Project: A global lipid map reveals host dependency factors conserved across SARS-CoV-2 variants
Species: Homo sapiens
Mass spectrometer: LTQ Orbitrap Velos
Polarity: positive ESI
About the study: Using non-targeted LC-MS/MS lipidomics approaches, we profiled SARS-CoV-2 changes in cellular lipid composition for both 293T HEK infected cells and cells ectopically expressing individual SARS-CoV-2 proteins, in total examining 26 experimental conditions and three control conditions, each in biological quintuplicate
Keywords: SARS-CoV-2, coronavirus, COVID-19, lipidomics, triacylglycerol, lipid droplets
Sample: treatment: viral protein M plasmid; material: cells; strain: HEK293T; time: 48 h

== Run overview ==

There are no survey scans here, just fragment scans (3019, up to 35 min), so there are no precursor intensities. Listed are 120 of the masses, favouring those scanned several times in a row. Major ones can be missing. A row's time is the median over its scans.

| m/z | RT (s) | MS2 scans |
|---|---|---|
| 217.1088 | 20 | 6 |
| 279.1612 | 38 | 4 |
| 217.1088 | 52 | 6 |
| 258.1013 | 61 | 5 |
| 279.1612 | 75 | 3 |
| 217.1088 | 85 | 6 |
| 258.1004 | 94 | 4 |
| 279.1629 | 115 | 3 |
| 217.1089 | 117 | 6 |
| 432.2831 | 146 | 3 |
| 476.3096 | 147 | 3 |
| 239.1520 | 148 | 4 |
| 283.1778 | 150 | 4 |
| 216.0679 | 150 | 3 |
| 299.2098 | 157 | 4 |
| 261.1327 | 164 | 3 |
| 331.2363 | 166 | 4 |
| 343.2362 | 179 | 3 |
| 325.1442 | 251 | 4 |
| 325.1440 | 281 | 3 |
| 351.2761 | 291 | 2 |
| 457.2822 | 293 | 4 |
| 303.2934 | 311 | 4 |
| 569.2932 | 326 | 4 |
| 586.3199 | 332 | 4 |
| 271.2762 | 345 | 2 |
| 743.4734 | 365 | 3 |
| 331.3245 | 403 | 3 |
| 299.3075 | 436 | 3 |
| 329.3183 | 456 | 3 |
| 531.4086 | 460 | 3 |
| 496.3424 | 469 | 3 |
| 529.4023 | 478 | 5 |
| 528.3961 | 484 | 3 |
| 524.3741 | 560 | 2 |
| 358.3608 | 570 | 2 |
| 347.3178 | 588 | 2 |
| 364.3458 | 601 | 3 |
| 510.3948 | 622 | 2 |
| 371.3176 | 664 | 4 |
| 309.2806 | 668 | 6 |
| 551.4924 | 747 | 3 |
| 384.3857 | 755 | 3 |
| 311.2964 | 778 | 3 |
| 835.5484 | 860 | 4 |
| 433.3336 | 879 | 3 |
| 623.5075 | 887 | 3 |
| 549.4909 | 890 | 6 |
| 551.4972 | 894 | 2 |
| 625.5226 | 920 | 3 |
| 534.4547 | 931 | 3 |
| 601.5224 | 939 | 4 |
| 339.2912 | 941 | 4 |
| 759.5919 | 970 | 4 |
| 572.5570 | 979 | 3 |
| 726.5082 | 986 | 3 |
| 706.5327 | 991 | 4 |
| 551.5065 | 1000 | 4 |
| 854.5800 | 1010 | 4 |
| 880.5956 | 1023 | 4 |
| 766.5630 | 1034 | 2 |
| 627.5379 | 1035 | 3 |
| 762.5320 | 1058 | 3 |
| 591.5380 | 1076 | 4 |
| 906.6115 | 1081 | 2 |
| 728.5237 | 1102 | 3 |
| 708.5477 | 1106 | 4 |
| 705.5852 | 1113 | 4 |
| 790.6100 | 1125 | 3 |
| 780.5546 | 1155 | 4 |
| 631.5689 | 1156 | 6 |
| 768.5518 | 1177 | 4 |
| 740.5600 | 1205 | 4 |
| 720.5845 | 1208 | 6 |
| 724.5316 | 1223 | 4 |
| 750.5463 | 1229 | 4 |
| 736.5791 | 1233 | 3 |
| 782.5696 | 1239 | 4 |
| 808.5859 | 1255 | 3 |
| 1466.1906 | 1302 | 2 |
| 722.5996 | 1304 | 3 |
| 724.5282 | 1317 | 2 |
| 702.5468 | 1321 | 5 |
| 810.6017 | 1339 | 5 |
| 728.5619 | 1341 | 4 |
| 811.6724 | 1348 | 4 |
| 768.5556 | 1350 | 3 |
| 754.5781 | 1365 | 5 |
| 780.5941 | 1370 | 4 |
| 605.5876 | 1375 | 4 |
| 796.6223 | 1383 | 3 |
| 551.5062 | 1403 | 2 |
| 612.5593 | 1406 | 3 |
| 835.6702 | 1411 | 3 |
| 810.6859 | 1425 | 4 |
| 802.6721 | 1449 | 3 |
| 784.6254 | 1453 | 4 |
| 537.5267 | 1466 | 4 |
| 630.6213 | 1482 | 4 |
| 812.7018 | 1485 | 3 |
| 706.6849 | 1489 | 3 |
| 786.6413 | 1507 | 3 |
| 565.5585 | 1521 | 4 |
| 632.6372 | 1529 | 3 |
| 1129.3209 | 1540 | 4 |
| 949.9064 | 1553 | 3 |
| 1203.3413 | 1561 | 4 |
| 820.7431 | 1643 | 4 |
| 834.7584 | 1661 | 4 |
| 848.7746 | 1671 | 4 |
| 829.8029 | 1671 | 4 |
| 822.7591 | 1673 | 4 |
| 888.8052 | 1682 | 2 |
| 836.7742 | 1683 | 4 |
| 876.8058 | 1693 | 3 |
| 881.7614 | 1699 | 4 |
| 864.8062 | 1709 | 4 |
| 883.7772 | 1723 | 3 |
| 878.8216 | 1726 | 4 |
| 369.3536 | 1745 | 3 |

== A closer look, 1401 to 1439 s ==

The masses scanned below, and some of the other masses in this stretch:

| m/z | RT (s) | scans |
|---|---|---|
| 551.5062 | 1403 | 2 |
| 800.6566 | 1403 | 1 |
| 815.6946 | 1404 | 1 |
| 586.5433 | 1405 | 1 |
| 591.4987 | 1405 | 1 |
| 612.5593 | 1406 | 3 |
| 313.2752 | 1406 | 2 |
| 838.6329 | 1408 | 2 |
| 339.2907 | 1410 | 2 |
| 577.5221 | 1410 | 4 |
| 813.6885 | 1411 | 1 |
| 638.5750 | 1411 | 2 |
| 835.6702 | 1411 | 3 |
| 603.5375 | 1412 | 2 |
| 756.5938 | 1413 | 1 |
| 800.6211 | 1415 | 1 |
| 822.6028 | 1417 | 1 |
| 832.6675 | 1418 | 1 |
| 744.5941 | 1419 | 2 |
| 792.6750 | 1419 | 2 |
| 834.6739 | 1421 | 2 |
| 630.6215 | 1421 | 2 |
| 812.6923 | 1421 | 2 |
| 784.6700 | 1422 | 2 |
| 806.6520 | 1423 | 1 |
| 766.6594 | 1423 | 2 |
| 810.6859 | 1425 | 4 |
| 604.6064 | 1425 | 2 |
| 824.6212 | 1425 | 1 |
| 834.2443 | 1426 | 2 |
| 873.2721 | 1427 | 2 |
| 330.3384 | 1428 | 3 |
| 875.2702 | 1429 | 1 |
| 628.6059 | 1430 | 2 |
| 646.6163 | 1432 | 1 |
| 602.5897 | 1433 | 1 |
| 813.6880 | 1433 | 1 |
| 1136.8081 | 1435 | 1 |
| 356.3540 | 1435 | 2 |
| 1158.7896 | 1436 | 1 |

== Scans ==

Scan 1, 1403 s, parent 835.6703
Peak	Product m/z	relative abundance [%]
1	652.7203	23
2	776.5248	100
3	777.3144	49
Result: Composition C47H93N2NaO6P+; not identified further. A better scan would help confirm this. Some main peaks are unassigned, so the spectrum may be mixed.

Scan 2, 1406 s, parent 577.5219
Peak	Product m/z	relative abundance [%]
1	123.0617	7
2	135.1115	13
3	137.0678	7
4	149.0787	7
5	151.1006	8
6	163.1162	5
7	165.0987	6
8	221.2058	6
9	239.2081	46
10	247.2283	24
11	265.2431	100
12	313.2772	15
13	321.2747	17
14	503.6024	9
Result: Ion formula probably C37H69O4+. Some main peaks are unassigned, so the spectrum may be mixed.

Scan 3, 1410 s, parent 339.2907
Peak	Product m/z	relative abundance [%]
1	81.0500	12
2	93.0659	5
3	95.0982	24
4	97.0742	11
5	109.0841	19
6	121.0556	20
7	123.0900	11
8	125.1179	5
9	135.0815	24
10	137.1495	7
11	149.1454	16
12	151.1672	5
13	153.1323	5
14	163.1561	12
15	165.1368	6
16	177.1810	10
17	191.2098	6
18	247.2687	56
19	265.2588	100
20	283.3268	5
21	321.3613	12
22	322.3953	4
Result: Ion formula probably C21H39O3+. A better scan would help confirm this. Some main peaks are unassigned, so the spectrum may be mixed.

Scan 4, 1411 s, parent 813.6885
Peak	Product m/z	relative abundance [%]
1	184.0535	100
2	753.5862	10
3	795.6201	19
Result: Tentatively the lipid SM 42:2;O2 (C47H93N2O6P, [M+H]+). (p = 0.67)

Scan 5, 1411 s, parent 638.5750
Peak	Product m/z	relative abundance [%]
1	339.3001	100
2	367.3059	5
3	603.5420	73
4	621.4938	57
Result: Composition C39H76NO5+; not identified further. Some main peaks are unassigned, so the spectrum may be mixed.

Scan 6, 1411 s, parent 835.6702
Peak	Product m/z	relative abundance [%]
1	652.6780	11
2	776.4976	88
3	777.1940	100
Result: Elutes with scan 4, and the two masses fit one molecule, C47H93N2O6P, as [M+H]+ there and [M+Na]+ here. So this ion is probably C47H93N2NaO6P+.

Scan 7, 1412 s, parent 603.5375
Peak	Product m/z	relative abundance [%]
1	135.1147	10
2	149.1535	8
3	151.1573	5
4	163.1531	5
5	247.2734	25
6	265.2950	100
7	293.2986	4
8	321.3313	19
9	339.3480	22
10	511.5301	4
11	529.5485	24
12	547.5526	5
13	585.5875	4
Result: Ion formula probably C39H71O4+. Some main peaks are unassigned, so the spectrum may be mixed.

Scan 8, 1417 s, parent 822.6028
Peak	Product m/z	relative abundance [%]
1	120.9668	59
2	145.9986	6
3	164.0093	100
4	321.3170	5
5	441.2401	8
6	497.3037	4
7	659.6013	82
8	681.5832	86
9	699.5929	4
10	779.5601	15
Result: Likely formula C45H86NO8P ([M+Na]+, ion C45H86NNaO8P+). (p = 0.89).
Peaks: 145.9986 C2H6NNaO3P+; 164.0093 C2H8NNaO4P+; 321.3170 C22H41O+; 441.2401 C21H39NaO6P+; 659.6013 C43H79O4+; 699.5929 C43H80NaO5+; 779.5601 C43H81NaO8P+ (loss of C2H5N)

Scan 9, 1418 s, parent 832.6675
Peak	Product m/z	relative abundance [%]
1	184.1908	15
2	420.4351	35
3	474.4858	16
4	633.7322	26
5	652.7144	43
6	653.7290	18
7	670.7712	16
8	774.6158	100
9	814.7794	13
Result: Ion formula probably C48H91NNaO8+. This ion alone may not settle the call.

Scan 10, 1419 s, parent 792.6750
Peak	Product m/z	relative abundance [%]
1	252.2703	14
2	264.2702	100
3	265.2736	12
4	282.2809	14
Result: Likely the lipid HexCer 42:2;O2 (C48H91NO8, [M+H-H2O]+). (p = 0.81).
Peaks: 252.2703 C17H34N+; 264.2702 C18H34N+; 282.2809 C18H36NO+

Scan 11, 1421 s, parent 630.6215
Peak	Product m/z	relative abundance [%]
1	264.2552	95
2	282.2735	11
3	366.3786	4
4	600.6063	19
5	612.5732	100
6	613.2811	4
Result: Ion formula probably C42H80NO2+. A better scan would help confirm this. Some main peaks are unassigned, so the spectrum may be mixed.

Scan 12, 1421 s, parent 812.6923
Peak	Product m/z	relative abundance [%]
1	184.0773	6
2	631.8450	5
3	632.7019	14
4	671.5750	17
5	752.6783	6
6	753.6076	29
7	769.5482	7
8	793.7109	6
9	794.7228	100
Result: Ion formula probably C48H92NO8+. The selected precursor is its M+2 isotope peak.

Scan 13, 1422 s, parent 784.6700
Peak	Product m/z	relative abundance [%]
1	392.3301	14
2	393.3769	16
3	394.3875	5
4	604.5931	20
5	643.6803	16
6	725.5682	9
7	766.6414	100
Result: Composition C46H90NO8+; not identified further. Some main peaks are unassigned, so the spectrum may be mixed.

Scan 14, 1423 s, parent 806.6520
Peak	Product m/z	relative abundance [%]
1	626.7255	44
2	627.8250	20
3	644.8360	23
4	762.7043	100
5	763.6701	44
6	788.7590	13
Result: Ion formula probably C46H89NNaO8+. This ion alone may not settle the call.

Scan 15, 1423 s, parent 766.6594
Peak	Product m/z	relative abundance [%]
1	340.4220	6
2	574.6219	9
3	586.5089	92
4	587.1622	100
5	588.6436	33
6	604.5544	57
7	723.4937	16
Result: Composition C46H88NO7+; not identified further. A better scan would help confirm this. (p = 0.98).
Peaks: 586.5089 C34H68NO6+; 604.5544 C35H74NO6+

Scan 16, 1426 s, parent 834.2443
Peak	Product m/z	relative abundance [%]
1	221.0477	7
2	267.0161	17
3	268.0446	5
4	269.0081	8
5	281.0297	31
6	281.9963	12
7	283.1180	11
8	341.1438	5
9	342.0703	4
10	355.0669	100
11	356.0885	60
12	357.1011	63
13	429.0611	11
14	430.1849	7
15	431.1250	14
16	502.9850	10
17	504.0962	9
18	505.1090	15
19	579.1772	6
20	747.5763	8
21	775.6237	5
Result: Likely siloxane background ion. A better scan would help confirm this. (p = 0.93)

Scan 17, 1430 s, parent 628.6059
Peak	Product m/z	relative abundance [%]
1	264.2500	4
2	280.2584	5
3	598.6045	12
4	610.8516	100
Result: Composition C42H78NO2+; not identified further. A better scan would help confirm this. Some main peaks are unassigned, so the spectrum may be mixed.

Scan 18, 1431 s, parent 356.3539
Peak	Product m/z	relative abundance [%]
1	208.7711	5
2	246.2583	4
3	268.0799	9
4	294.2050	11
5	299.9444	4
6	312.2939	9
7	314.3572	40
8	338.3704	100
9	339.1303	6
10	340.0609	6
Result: Composition C22H46NO2+; not identified further. Some main peaks are unassigned, so the spectrum may be mixed.

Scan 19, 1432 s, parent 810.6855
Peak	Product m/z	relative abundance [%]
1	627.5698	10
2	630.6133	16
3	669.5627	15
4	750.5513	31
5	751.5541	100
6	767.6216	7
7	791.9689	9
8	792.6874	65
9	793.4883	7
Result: Ion formula probably C48H92NO8+. Some main peaks are unassigned, so the spectrum may be mixed.

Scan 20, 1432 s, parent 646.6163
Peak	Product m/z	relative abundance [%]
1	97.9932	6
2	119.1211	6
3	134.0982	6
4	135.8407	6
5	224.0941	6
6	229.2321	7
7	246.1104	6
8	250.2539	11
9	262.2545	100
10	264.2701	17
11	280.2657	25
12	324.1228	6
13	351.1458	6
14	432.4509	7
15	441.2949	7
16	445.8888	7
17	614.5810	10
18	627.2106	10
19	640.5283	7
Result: Likely formula C42H79NO3 ([M+H]+, ion C42H80NO3+). A better scan would help confirm this. (p = 0.88).
Peaks: 250.2539 C17H32N+; 262.2545 C18H32N+; 264.2701 C18H34N+; 280.2657 C18H34NO+

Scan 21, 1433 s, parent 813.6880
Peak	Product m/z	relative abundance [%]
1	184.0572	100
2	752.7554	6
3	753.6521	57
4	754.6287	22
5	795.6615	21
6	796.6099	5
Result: Ion formula probably C47H94N2O6P+. A better scan would help confirm this. Some main peaks are unassigned, so the spectrum may be mixed.

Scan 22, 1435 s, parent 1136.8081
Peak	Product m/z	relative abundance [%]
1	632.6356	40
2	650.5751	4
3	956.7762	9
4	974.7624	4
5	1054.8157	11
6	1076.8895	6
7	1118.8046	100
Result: Likely formula C60H113NO18 ([M+H]+, ion C60H114NO18+).

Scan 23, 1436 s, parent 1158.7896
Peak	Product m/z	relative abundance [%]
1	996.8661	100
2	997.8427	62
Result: Appears at about the same time as scan 22, and together they fit one molecule, C60H113NO18, as [M+H]+ there and [M+Na]+ here. That would make the ion C60H113NNaO18+.

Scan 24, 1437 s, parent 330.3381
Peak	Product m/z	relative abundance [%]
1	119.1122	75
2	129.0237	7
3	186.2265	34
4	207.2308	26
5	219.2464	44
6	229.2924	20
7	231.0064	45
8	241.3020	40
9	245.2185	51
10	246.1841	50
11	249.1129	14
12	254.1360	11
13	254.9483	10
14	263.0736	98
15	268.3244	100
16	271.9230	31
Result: Ion formula probably C20H44NO2+. Some main peaks are unassigned, so the spectrum may be mixed.

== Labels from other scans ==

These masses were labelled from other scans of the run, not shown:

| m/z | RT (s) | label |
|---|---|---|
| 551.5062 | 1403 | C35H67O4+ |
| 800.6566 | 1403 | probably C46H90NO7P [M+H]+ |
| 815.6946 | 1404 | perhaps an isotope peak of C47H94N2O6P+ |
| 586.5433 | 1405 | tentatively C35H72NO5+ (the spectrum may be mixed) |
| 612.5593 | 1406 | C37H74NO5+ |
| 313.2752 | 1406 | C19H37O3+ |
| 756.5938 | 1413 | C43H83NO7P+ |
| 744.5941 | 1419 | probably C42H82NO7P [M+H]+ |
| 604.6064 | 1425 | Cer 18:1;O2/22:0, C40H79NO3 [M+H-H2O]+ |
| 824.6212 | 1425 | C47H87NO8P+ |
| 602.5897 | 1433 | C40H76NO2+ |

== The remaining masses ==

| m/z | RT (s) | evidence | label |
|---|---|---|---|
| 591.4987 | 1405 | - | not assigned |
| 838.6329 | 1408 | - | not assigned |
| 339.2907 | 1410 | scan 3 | tentatively C21H39O3+ (the spectrum may be mixed) |
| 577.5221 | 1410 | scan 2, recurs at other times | tentatively C37H69O4+ (the spectrum may be mixed) (perhaps background, or a peak's tail) |
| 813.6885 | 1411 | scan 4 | tentatively SM 42:2;O2, C47H93N2O6P [M+H]+ |
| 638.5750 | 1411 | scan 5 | probably C39H76NO5+ (the spectrum may be mixed) |
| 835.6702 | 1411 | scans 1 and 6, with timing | probably [M+Na]+ of the molecule that gives 813.6885 (tentatively SM 42:2;O2) |
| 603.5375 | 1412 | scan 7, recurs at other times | tentatively C39H71O4+ (the spectrum may be mixed) (perhaps background, or a peak's tail) |
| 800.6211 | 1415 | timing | probably [M+H]+ of the molecule that gives 822.6028 (C45H86NO8P) |
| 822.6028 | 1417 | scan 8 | probably C45H86NO8P [M+Na]+ |
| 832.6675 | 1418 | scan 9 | tentatively C48H91NNaO8+ |
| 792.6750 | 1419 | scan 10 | likely HexCer 42:2;O2, C48H91NO8 [M+H-H2O]+ |
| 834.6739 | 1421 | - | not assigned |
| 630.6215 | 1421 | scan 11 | tentatively C42H80NO2+ (the spectrum may be mixed) |
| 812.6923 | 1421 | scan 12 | perhaps an isotope peak of C48H92NO8+ |
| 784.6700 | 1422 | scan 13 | probably C46H90NO8+ (the spectrum may be mixed) |
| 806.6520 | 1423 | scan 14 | tentatively C46H89NNaO8+ |
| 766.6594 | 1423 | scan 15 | probably C46H88NO7+ |
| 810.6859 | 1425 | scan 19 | tentatively C48H92NO8+ (the spectrum may be mixed) |
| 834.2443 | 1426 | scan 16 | probably a siloxane background ion |
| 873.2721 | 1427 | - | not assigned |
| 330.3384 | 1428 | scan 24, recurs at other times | tentatively C20H44NO2+ (the spectrum may be mixed) (perhaps background, or a peak's tail) |
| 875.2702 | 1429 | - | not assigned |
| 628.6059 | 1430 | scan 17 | probably C42H78NO2+ (the spectrum may be mixed) |
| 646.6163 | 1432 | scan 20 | probably C42H79NO3 [M+H]+ |
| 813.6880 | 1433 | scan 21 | tentatively C47H94N2O6P+ (the spectrum may be mixed) |
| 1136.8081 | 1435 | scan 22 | probably C60H113NO18 [M+H]+ |
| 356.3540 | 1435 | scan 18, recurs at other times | probably C22H46NO2+ (the spectrum may be mixed) (perhaps background, or a peak's tail) |
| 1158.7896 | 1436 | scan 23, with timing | probably [M+Na]+ of the molecule that gives 1136.8081 (C60H113NO18) |

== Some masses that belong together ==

- At 1411 s, 2 masses probably come from one molecule, tentatively SM 42:2;O2 (C47H93N2O6P): 813.6885 [M+H]+ and 835.6702 [M+Na]+.
- At 1417 s, 2 masses probably come from one molecule, C45H86NO8P: 822.6028 [M+Na]+ and 800.6211 [M+H]+.
- At 1435 s, 2 masses probably come from one molecule, C60H113NO18: 1136.8081 [M+H]+ and 1158.7896 [M+Na]+.